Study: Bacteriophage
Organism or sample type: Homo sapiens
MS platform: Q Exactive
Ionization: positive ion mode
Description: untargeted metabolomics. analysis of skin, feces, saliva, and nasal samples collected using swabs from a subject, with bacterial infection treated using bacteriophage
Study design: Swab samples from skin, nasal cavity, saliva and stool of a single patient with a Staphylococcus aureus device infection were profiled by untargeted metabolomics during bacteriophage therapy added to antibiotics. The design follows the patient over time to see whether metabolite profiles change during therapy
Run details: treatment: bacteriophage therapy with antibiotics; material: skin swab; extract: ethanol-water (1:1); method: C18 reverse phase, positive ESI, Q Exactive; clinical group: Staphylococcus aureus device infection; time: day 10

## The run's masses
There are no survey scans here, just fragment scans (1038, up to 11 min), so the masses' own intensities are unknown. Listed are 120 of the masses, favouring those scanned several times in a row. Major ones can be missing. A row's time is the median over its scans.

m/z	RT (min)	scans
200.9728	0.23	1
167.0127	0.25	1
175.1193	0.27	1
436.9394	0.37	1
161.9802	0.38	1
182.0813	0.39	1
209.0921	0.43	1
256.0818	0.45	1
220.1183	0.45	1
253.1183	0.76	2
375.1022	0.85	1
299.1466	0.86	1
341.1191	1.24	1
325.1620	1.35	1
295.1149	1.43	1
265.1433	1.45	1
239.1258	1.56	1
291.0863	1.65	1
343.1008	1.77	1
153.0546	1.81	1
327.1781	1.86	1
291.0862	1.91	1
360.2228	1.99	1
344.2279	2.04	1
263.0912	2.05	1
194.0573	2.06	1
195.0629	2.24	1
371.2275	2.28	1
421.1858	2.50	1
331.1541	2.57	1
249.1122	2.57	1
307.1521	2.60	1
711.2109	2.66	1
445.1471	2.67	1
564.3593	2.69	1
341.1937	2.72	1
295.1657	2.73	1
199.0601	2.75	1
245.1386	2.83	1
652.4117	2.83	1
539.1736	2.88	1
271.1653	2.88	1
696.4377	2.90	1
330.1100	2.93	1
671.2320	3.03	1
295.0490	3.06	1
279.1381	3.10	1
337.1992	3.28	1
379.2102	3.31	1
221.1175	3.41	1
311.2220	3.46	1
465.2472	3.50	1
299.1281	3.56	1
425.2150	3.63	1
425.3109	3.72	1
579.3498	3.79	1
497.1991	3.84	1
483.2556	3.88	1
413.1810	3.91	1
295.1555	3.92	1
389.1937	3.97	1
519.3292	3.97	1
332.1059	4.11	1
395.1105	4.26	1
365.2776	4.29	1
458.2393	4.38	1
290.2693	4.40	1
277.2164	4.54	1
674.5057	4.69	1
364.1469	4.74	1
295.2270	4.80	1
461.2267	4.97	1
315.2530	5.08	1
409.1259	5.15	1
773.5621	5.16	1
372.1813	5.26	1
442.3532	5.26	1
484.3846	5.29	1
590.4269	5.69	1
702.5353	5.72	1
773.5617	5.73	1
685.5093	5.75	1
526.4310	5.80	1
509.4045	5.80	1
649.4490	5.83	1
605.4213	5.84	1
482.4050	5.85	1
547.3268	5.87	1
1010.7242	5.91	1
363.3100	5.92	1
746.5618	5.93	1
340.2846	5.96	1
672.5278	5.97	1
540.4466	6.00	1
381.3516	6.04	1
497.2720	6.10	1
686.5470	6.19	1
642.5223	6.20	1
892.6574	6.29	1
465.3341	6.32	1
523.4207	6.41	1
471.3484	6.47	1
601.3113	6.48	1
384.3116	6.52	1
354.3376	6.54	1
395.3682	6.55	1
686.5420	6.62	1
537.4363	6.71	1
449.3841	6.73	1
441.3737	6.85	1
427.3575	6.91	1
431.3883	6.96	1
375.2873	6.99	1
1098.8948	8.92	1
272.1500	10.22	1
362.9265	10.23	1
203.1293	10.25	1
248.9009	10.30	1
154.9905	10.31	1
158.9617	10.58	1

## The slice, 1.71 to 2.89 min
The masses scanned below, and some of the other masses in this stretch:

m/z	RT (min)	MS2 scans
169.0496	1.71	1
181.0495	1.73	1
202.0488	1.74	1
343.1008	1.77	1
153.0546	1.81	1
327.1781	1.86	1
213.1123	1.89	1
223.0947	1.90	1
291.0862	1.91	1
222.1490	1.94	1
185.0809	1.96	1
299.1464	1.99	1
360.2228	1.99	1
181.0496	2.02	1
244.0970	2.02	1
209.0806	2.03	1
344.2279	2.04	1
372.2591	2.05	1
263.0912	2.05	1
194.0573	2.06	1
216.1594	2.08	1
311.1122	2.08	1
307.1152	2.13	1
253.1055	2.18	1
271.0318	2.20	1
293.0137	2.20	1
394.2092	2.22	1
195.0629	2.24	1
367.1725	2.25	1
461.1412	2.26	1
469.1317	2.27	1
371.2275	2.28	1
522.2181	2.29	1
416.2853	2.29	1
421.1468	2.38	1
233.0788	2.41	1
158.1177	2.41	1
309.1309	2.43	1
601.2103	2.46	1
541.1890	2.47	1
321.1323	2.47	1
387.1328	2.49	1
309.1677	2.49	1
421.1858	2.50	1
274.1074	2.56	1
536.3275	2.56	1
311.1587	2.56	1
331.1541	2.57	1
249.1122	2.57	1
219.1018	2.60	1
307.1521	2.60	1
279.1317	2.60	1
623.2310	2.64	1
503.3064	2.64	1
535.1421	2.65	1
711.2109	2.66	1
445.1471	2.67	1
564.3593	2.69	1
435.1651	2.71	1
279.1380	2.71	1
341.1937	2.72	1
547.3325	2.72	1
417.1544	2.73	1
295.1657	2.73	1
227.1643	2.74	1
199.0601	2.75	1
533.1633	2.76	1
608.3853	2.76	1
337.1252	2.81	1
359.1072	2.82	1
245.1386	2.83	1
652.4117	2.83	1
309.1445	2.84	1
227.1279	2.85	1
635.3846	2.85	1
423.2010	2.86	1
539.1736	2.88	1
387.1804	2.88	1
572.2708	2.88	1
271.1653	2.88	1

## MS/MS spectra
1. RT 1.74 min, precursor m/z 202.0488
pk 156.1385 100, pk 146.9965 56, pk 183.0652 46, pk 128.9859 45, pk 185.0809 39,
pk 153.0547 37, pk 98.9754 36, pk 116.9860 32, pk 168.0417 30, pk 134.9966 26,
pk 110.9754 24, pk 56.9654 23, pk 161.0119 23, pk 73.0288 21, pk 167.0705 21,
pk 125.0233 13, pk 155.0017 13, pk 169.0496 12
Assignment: By mass alone: 153.0547 C8H9O3+, 125.0233 C6H5O3+, 73.0288 C3H5O2+.

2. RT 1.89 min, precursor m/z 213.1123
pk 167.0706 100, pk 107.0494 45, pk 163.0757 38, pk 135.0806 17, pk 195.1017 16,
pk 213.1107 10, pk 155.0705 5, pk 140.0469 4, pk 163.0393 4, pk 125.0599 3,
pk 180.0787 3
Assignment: Tentatively 4-(3-hydroxypropyl)-2,6-dimethoxyphenol, COc1cc(CCCO)cc(OC)c1O (C11H16O4, [M+H]+). Confidence 0.67. Class: Phenols.
Assigned peaks: 107.0494 = C7H7O+; 135.0806 = C9H11O+ (C2H6O3 lost); 155.0705 = C8H11O3+ (C3H6O lost); 163.0757 = C10H11O2+; 167.0706 = C9H11O3+ (C2H6O lost); 195.1017 = C11H15O3+ (H2O lost); 213.1107 = C11H17O4+ precursor
Possible structures for C11H16O4 [M+H]+ (probability): 0.67 4-(3-hydroxypropyl)-2,6-dimethoxyphenol, COc1cc(CCCO)cc(OC)c1O; 0.33 none of these

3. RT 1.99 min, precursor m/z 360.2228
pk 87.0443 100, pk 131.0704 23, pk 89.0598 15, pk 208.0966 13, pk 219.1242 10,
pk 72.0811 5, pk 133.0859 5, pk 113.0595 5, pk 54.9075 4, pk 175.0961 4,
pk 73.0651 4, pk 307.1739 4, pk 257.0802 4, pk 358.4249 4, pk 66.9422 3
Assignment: Best ion formula, uncertain: C14H34NO9+. Another ion of the same compound would help confirm this. Confidence 0.86.
Assigned peaks: 72.0811 = C4H10N+; 73.0651 = C4H9O+; 87.0443 = C4H7O2+; 89.0598 = C4H9O2+; 113.0595 = C6H9O2+; 131.0704 = C6H11O3+; 133.0859 = C6H13O3+; 175.0961 = C8H15O4+

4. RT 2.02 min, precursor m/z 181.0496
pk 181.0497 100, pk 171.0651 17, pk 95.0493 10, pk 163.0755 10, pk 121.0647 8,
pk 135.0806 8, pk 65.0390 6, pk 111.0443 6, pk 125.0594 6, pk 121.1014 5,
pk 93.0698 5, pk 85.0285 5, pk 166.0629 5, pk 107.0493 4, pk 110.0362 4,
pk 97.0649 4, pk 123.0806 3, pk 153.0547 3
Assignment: Composition C9H9O4+; not identified further. Confidence 1.00.
Assigned peaks: 65.0390 = C5H5+; 85.0285 = C4H5O2+ (C5H4O2 lost); 93.0698 = C7H9+ (C2O4 lost); 95.0493 = C6H7O+ (C3H2O3 lost); 97.0649 = C6H9O+ (C3O3 lost); 107.0493 = C7H7O+ (C2H2O3 lost); 110.0362 = C6H6O2+•; 111.0443 = C6H7O2+ (C3H2O2 lost); 125.0594 = C7H9O2+ (C2O2 lost); 153.0547 = C8H9O3+ (CO lost); 181.0497 = C9H9O4+ precursor

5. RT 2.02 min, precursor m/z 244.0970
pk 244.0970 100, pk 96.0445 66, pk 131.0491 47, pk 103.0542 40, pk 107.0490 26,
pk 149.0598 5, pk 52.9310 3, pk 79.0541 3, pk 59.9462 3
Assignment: Composition C14H14NO3+; not identified further. Confidence 0.94. Class: Phenylpropanoic acids.
Assigned peaks: 79.0541 = C6H7+; 96.0445 = C5H6NO+; 103.0542 = C8H7+; 107.0490 = C7H7O+; 131.0491 = C9H7O+; 149.0598 = C9H9O2+ (C5H5NO lost); 244.0970 = C14H14NO3+ precursor

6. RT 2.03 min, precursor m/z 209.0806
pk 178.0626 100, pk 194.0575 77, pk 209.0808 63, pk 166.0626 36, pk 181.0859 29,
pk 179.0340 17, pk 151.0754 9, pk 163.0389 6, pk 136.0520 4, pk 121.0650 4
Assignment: Composition C11H13O4+; not identified further. Confidence 0.99.
Assigned peaks: 151.0754 = C9H11O2+ (C2H2O2 lost); 163.0389 = C9H7O3+ (C2H6O lost); 166.0626 = C9H10O3+•; 178.0626 = C10H10O3+•; 179.0340 = C9H7O4+ (C2H6 lost); 181.0859 = C10H13O3+ (CO lost); 194.0575 = C10H10O4+•; 209.0808 = C11H13O4+ precursor

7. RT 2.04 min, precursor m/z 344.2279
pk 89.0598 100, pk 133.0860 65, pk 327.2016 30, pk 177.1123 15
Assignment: [M+NH4]+ of C14H30O8: heptaethylene glycol, OCCOCCOCCOCCOCCOCCOCCO. Confidence 0.96. Class: Organooxygen compounds.
Assigned peaks: 89.0598 = C4H9O2+ from *CCOCCO; 133.0860 = C6H13O3+ from *CCOCCOCCO; 177.1123 = C8H17O4+ from *CCOCCOCCOCCO; 327.2016 = C14H31O8+ (NH3 lost)
Possible structures for C14H30O8 [M+NH4]+ (probability): 0.96 heptaethylene glycol, OCCOCCOCCOCCOCCOCCOCCO; 0.04 none of these

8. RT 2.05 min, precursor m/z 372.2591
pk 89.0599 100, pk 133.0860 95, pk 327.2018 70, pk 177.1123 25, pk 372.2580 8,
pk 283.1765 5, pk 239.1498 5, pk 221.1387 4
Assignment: Ion C16H38NO8+, likely [M+NH4]+ of C16H34O8; structure open. Confidence 0.96. Class: Organooxygen compounds.
Assigned peaks: 89.0599 = C4H9O2+; 133.0860 = C6H13O3+; 177.1123 = C8H17O4+; 239.1498 = C10H23O6+; 327.2018 = C14H31O8+ (C2H7N lost); 372.2580 = C16H38NO8+ precursor
Possible structures for C16H34O8 [M+NH4]+ (probability): 0.20 CCOCCOCCOCCOCCOCCOCCOCCO; 0.80 none of these

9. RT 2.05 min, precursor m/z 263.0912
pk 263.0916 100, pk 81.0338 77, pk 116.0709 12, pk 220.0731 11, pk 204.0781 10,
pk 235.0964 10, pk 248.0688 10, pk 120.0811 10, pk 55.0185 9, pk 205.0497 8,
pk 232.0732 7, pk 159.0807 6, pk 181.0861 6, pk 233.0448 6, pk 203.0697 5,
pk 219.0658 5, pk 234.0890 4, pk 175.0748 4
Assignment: Mass differences fit CO to 235.0964. By mass alone: 120.0811 C8H10N+, 116.0709 C5H10NO2+, 81.0338 C5H5O+.

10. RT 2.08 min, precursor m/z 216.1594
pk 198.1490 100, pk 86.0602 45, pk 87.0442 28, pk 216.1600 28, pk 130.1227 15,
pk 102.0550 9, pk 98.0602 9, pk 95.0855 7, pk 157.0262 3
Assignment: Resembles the [M+H]+ spectrum of a known compound (CCCCCC(O)C=CCNCCCC(=O)O, m/z 244.1907); the precursor differs by -C2H4. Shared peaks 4, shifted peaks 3. That gives C11H21NO3 ([M+H]+). The scaffold is a hypothesis.
Assigned peaks: 86.0602 = C4H8NO+; 87.0442 = C4H7O2+; 95.0855 = C7H11+; 98.0602 = C5H8NO+; 102.0550 = C4H8NO2+; 198.1490 = C11H20NO2+ (H2O lost); 216.1600 = C11H22NO3+ precursor

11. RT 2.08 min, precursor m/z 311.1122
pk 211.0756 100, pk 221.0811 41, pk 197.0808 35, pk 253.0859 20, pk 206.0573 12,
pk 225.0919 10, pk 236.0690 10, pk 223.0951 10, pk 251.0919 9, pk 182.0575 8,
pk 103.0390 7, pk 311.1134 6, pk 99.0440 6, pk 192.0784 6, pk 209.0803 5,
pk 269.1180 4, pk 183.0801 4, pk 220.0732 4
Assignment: Best ion formula, uncertain: C15H19O7+. Confidence 0.78.
Assigned peaks: 99.0440 = C5H7O2+; 103.0390 = C4H7O3+; 183.0801 = C13H11O+; 197.0808 = C10H13O4+; 206.0573 = C11H10O4+•; 209.0803 = C11H13O4+; 211.0756 = C14H11O2+; 221.0811 = C12H13O4+ (C3H6O3 lost); 251.0919 = C13H15O5+ (C2H4O2 lost); 311.1134 = C15H19O7+ precursor

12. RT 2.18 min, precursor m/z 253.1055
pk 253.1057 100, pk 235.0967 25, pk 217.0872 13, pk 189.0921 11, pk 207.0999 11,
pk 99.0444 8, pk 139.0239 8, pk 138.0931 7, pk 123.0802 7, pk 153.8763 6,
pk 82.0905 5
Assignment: Mass differences fit CH2O2 to 207.0999. By mass alone: 123.0802 C8H11O+, 99.0444 C5H7O2+.

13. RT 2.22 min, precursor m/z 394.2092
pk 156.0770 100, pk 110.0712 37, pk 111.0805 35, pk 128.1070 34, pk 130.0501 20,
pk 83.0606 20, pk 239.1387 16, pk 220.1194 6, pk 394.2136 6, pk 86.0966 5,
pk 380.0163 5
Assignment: Ion C18H28N5O5+, likely [M+H]+ of C18H27N5O5; structure open. Confidence 0.80. Class: Carboxylic acids and derivatives.
Assigned peaks: 83.0606 = C4H7N2+; 86.0966 = C5H12N+; 110.0712 = C5H8N3+; 111.0805 = C7H11O+; 128.1070 = C7H14NO+; 130.0501 = C5H8NO3+; 156.0770 = C6H10N3O2+; 220.1194 = C10H14N5O+; 239.1387 = C12H19N2O3+; 394.2136 = C18H28N5O5+ precursor
Possible structures for C18H27N5O5 [M+H]+ (probability): 0.13 CCCCC=CC(=O)NC(CCC(N)=O)C(=O)NC(Cc1cnc[nH]1)C(=O)O (in silico); 0.87 none of these

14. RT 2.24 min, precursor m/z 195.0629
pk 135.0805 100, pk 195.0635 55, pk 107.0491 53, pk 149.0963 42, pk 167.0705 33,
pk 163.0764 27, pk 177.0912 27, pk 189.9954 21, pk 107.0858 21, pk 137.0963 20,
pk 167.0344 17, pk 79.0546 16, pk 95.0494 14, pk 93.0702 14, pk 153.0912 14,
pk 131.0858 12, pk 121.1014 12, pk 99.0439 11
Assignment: Best ion formula, uncertain: C8H12NaO4+. A better scan would help confirm this.

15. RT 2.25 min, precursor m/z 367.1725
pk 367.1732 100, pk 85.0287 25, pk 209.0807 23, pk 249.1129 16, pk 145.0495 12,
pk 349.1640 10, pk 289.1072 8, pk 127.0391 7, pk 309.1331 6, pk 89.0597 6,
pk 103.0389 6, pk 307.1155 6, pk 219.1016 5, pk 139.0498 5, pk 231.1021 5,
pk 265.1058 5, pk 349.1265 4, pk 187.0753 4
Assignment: Best ion formula, uncertain: C17H28NaO7+. A better scan would help confirm this. Confidence 0.77.
Assigned peaks: 85.0287 = C4H5O2+; 89.0597 = C4H9O2+; 103.0389 = C4H7O3+; 127.0391 = C6H7O3+; 145.0495 = C6H9O4+; 187.0753 = C12H11O2+; 209.0807 = C11H13O4+; 231.1021 = C14H15O3+; 249.1129 = C14H17O4+; 265.1058 = C12H18NaO5+; 307.1155 = C14H20NaO6+ (C3H8O lost); 367.1732 = C17H28NaO7+ precursor

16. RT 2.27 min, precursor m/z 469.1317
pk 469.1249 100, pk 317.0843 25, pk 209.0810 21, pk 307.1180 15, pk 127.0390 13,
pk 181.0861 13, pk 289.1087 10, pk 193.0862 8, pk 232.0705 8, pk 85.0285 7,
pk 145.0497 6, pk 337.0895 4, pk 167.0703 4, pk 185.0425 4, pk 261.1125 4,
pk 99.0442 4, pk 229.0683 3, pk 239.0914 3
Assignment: Mass differences fit C5H8O4 to 337.0895. By mass alone: 145.0497 C6H9O4+, 127.0390 C6H7O3+, 99.0442 C5H7O2+, 85.0285 C4H5O2+.

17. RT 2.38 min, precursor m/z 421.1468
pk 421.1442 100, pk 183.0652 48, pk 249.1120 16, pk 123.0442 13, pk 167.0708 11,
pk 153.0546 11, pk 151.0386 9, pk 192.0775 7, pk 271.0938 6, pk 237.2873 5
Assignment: Tentative formulas, best first: C19H26NaO9+ 0.65. Top candidate: [M+Na]+ of C19H26O9. Under C19H26NaO9+: fragments: 271.0938 C14H16NaO4+, 249.1120 C14H17O4+, 183.0652 C9H11O4+, 167.0708 C9H11O3+, 153.0546 C8H9O3+, 151.0386 C8H7O3+, 123.0442 C7H7O2+.

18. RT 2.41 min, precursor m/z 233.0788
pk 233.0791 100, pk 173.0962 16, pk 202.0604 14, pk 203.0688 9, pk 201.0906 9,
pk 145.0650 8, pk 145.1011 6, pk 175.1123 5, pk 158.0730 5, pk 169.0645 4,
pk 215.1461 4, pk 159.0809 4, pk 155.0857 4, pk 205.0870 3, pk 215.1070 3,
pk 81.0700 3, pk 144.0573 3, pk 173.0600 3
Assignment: Ion C11H14NaO4+, likely [M+Na]+ of C11H14O4; structure open. Confidence 0.72.
Assigned peaks: 81.0700 = C6H9+; 144.0573 = C10H8O+•; 145.0650 = C10H9O+; 158.0730 = C11H10O+•; 159.0809 = C11H11O+; 173.0600 = C11H9O2+; 202.0604 = C10H11NaO3+•; 203.0688 = C10H12NaO3+ (CH2O lost); 233.0791 = C11H14NaO4+ precursor
Possible structures for C11H14O4 [M+Na]+ (probability): 0.11 Sinapyl alcohol, COc1cc(C=CCO)cc(OC)c1O; 0.89 none of these

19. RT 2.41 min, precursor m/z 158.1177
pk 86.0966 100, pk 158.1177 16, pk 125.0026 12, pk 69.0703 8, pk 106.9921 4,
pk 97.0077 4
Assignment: Composition C8H16NO2+; not identified further. A better scan would help confirm this. Confidence 0.97.
Assigned peaks: 69.0703 = C5H9+ (C3H7NO2 lost); 86.0966 = C5H12N+ (C3H4O2 lost); 158.1177 = C8H16NO2+ precursor

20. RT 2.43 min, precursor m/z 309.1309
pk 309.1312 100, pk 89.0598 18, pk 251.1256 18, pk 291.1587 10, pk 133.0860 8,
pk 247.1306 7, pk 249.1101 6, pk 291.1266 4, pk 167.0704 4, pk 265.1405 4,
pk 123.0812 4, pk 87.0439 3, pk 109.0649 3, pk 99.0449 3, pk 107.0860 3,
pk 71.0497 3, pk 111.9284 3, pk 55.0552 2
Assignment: Best ion formula, uncertain: C14H22NaO6+. Confidence 0.75.
Assigned peaks: 55.0552 = C4H7+; 71.0497 = C4H7O+; 87.0439 = C4H7O2+; 89.0598 = C4H9O2+; 99.0449 = C5H7O2+; 107.0860 = C8H11+; 109.0649 = C7H9O+; 123.0812 = C8H11O+; 133.0860 = C6H13O3+; 167.0704 = C9H11O3+; 247.1306 = C13H20NaO3+ (CH2O3 lost); 249.1101 = C12H18NaO4+ (C2H4O2 lost); 251.1256 = C12H20NaO4+ (C2H2O2 lost); 265.1405 = C13H22NaO4+ (CO2 lost); 309.1312 = C14H22NaO6+ precursor

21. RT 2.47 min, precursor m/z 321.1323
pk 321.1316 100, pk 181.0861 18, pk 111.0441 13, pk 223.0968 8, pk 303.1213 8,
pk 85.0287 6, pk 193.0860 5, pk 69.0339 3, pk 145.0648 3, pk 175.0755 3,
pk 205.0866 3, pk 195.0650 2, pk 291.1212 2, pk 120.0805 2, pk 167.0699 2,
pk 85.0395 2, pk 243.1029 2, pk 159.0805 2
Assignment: Mass differences fit H2O to 303.1213, CH2O to 291.1212, C6H10O4 to 175.0755, C6H10O5 to 159.0805. By mass alone: 120.0805 C8H10N+, 111.0441 C6H7O2+, 85.0395 C3H5N2O+, 85.0287 C4H5O2+, 69.0339 C4H5O+.

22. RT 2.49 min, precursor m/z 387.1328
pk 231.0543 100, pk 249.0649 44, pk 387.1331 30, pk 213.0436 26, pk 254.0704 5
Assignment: Tentative formulas, best first: C14H29O8P2+ 0.10.

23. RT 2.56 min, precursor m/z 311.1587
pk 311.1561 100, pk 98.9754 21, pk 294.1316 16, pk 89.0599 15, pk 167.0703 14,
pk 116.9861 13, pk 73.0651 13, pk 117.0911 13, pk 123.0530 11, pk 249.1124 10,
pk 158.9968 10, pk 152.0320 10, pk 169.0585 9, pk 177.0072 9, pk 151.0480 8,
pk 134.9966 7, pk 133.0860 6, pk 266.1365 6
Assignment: Mass differences fit NH3 to 294.1316, CH3NO to 266.1365. By mass alone: 133.0860 C6H13O3+, 117.0911 C6H13O2+, 89.0599 C4H9O2+, 73.0651 C4H9O+.

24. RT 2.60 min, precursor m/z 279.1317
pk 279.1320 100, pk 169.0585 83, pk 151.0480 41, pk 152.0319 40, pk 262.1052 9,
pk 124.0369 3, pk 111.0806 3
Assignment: Ion C12H20N2NaO4+, likely [M+Na]+ of C12H20N2O4; structure open. Confidence 0.85. Class: Carboxylic acids and derivatives.
Assigned peaks: 151.0480 = C5H8N2NaO2+; 152.0319 = C5H7NNaO3+; 169.0585 = C5H10N2NaO3+; 262.1052 = C12H17NNaO4+ (NH3 lost); 279.1320 = C12H20N2NaO4+ precursor

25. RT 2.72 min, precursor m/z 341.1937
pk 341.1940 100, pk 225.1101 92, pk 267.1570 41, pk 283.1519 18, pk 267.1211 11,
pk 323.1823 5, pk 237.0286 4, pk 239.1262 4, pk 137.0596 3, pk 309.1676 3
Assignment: Ion C16H30NaO6+, likely [M+Na]+ of C16H30O6; structure open. Confidence 0.79.
Assigned peaks: 225.1101 = C10H18NaO4+; 239.1262 = C11H20NaO4+; 267.1211 = C12H20NaO5+ (C4H10O lost); 267.1570 = C13H24NaO4+ (C3H6O2 lost); 283.1519 = C13H24NaO5+ (C3H6O lost); 323.1823 = C16H28NaO5+ (H2O lost); 341.1940 = C16H30NaO6+ precursor

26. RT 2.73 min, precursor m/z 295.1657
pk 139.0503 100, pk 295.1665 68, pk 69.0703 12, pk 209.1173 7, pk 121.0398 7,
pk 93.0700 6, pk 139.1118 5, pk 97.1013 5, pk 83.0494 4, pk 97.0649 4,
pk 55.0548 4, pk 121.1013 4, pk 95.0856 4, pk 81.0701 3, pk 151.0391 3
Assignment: Best ion formula, uncertain: C15H23N2O4+. The call may need more than this one scan. Confidence 0.51.
Assigned peaks: 55.0548 = C4H7+; 69.0703 = C5H9+; 83.0494 = C5H7O+; 93.0700 = C7H9+; 97.0649 = C6H9O+; 97.1013 = C7H13+; 121.0398 = C6H5N2O+; 121.1013 = C9H13+; 139.0503 = C6H7N2O2+; 139.1118 = C9H15O+; 209.1173 = C12H17O3+ (C3H6N2O lost); 295.1665 = C15H23N2O4+ precursor

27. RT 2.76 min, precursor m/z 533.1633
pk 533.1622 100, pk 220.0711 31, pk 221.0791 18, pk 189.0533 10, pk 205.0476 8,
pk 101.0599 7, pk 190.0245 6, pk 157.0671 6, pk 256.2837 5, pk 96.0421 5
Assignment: Ion C24H30NaO12+, likely [M+Na]+ of C24H30O12; structure open. Confidence 0.85.
Assigned peaks: 101.0599 = C5H9O2+; 189.0533 = C9H10NaO3+; 190.0245 = C8H7NaO4+•; 205.0476 = C9H10NaO4+; 220.0711 = C10H13NaO4+•; 221.0791 = C10H14NaO4+; 533.1622 = C24H30NaO12+ precursor

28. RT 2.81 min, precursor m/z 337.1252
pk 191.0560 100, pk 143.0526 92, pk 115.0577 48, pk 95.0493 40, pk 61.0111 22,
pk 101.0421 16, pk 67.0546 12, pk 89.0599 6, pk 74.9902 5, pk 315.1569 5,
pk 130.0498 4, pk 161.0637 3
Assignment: Ion C13H25N2O4S2+, likely [M+H]+ of C13H24N2O4S2; structure open. Confidence 0.77. Class: Carboxylic acids and derivatives. Another ion of the same compound would help confirm this.
Assigned peaks: 61.0111 = C2H5S+; 67.0546 = C5H7+; 74.9902 = C2H3OS+; 89.0599 = C4H9O2+; 95.0493 = C6H7O+; 101.0421 = C5H9S+; 115.0577 = C6H11S+; 130.0498 = C5H8NO3+; 143.0526 = C7H11OS+; 191.0560 = C8H15OS2+

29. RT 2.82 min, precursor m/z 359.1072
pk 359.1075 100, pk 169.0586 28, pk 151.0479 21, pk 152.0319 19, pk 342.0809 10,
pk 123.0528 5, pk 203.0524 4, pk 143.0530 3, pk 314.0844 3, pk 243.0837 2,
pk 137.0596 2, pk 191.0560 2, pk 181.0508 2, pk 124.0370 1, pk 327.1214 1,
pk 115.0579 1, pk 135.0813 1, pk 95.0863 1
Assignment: Appears at about the same time as scan 28, and the two masses fit one molecule, C13H24N2O4S2, as [M+H]+ there and [M+Na]+ here. That would make the ion C13H24N2NaO4S2+.
Assigned peaks: 95.0863 = C7H11+; 115.0579 = C6H11S+; 123.0528 = C4H8N2NaO+; 124.0370 = C4H7NNaO2+; 135.0813 = C9H11O+; 137.0596 = C8H9O2+; 143.0530 = C7H11OS+; 151.0479 = C5H8N2NaO2+; 152.0319 = C5H7NNaO3+; 169.0586 = C5H10N2NaO3+; 191.0560 = C8H15OS2+; 203.0524 = C12H11OS+; 243.0837 = C7H19N2O3S2+; 342.0809 = C13H21NNaO4S2+ (NH3 lost); 359.1075 = C13H24N2NaO4S2+ precursor

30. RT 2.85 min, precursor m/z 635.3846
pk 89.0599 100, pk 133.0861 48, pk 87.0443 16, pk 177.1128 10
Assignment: Likely HO-PEG14-OH, OCCOCCOCCOCCOCCOCCOCCOCCOCCOCCOCCOCCOCCOCCO (C28H58O15, [M+H]+). Confidence 0.83. Class: Organooxygen compounds.
Assigned peaks: 87.0443 = C4H7O2+; 89.0599 = C4H9O2+ from *CCOCCO; 133.0861 = C6H13O3+ from *CCOCCOCCO; 177.1128 = C8H17O4+ from *CCOCCOCCOCCO
Possible structures for C28H58O15 [M+H]+ (probability): 0.83 HO-PEG14-OH, OCCOCCOCCOCCOCCOCCOCCOCCOCCOCCOCCOCCOCCOCCO; 0.17 none of these

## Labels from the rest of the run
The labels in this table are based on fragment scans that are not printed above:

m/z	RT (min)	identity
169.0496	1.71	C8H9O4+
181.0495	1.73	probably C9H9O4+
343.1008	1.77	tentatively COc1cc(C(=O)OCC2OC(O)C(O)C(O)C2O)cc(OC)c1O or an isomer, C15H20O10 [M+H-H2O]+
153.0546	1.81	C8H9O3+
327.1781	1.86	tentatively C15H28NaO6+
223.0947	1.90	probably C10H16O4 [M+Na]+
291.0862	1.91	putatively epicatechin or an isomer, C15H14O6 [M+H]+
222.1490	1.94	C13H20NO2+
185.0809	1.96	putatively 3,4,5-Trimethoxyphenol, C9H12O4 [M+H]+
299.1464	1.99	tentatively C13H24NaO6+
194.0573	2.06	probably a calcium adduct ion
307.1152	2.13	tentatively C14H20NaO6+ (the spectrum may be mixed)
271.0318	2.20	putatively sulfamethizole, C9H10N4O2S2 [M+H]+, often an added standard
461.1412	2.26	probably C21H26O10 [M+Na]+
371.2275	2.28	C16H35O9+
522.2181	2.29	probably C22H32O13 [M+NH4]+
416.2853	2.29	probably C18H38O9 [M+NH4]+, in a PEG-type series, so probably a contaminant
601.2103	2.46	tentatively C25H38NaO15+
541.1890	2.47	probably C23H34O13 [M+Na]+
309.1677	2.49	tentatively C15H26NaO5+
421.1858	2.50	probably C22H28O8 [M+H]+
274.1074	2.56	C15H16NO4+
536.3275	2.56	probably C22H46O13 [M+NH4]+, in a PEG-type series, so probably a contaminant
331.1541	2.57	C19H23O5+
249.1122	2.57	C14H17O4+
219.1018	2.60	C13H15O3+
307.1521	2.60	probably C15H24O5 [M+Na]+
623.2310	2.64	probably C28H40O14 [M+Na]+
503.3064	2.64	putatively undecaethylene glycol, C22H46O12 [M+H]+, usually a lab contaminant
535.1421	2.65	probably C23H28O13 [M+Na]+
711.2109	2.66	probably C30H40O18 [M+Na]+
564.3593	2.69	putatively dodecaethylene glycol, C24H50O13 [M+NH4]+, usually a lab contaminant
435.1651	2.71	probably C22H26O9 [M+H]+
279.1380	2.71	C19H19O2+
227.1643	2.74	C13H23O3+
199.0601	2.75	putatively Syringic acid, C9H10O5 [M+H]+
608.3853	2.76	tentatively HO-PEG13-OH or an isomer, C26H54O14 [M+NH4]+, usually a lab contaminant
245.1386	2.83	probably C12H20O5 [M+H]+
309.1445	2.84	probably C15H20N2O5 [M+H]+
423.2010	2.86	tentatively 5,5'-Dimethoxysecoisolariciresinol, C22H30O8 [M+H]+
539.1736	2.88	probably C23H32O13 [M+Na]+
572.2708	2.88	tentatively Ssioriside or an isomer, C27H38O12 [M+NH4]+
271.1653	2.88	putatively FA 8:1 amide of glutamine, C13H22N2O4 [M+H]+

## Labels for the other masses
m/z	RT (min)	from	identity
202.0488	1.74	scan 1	unknown
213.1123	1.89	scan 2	tentatively 4-(3-hydroxypropyl)-2,6-dimethoxyphenol, C11H16O4 [M+H]+
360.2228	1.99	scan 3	tentatively C14H34NO9+, in a PEG-type series, so probably a contaminant
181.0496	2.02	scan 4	C9H9O4+
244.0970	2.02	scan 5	C14H14NO3+
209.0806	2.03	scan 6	C11H13O4+
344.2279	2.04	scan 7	heptaethylene glycol, C14H30O8 [M+NH4]+, usually a lab contaminant
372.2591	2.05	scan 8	probably C16H34O8 [M+NH4]+, in a PEG-type series, so probably a contaminant
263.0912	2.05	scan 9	unknown
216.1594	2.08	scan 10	probably C11H21NO3 [M+H]+
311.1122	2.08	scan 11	tentatively C15H19O7+
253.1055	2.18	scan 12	unknown
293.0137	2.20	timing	probably [M+Na]+ of the molecule that gives 271.0318 (putatively sulfamethizole), often an added standard
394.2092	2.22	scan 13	probably C18H27N5O5 [M+H]+
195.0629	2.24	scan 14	tentatively C8H12NaO4+
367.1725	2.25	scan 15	tentatively C17H28NaO7+
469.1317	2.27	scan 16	unknown
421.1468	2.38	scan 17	unknown
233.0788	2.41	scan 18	probably C11H14O4 [M+Na]+
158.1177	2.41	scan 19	probably C8H16NO2+
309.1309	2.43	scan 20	tentatively C14H22NaO6+
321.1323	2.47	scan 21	unknown
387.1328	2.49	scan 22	unknown
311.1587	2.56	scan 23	unknown
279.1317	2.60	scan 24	probably C12H20N2O4 [M+Na]+
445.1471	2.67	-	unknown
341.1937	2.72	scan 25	probably C16H30O6 [M+Na]+
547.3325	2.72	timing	probably [M+H]+ of the molecule that gives 564.3593 (putatively dodecaethylene glycol), usually a lab contaminant
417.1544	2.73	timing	probably [M+H-H2O]+ of the molecule that gives 435.1651 (C22H26O9)
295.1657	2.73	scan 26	tentatively C15H23N2O4+
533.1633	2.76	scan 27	probably C24H30O12 [M+Na]+
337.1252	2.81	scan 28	probably C13H24N2O4S2 [M+H]+
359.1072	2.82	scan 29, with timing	probably [M+Na]+ of the molecule that gives 337.1252 (C13H24N2O4S2)
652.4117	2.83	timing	probably [M+NH4]+ of the molecule that gives 635.3846 (likely HO-PEG14-OH), usually a lab contaminant
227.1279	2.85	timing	probably [M+H-H2O]+ of the molecule that gives 245.1386 (C12H20O5)
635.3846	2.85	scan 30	likely HO-PEG14-OH, C28H58O15 [M+H]+, usually a lab contaminant
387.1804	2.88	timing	probably [M+H-2H2O]+ of the molecule that gives 423.2010 (tentatively 5,5'-Dimethoxysecoisolariciresinol)

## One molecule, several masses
- At 2.20 min, 2 masses probably come from one molecule, putatively sulfamethizole (C9H10N4O2S2), often an added standard: 271.0318 [M+H]+ and 293.0137 [M+Na]+.
- At 2.69 min, 2 masses probably come from one molecule, putatively dodecaethylene glycol (C24H50O13), usually a lab contaminant: 564.3593 [M+NH4]+ and 547.3325 [M+H]+.
- At 2.71 min, 2 masses probably come from one molecule, C22H26O9: 435.1651 [M+H]+ and 417.1544 [M+H-H2O]+.
- At 2.81 min, 2 masses probably come from one molecule, C13H24N2O4S2: 337.1252 [M+H]+ and 359.1072 [M+Na]+.
- At 2.83 min, 2 masses probably come from one molecule, C12H20O5: 245.1386 [M+H]+ and 227.1279 [M+H-H2O]+.
- At 2.85 min, 2 masses probably come from one molecule, likely HO-PEG14-OH (C28H58O15), usually a lab contaminant: 635.3846 [M+H]+ and 652.4117 [M+NH4]+.
- At 2.86 min, 2 masses probably come from one molecule, tentatively 5,5'-Dimethoxysecoisolariciresinol (C22H30O8): 423.2010 [M+H]+ and 387.1804 [M+H-2H2O]+.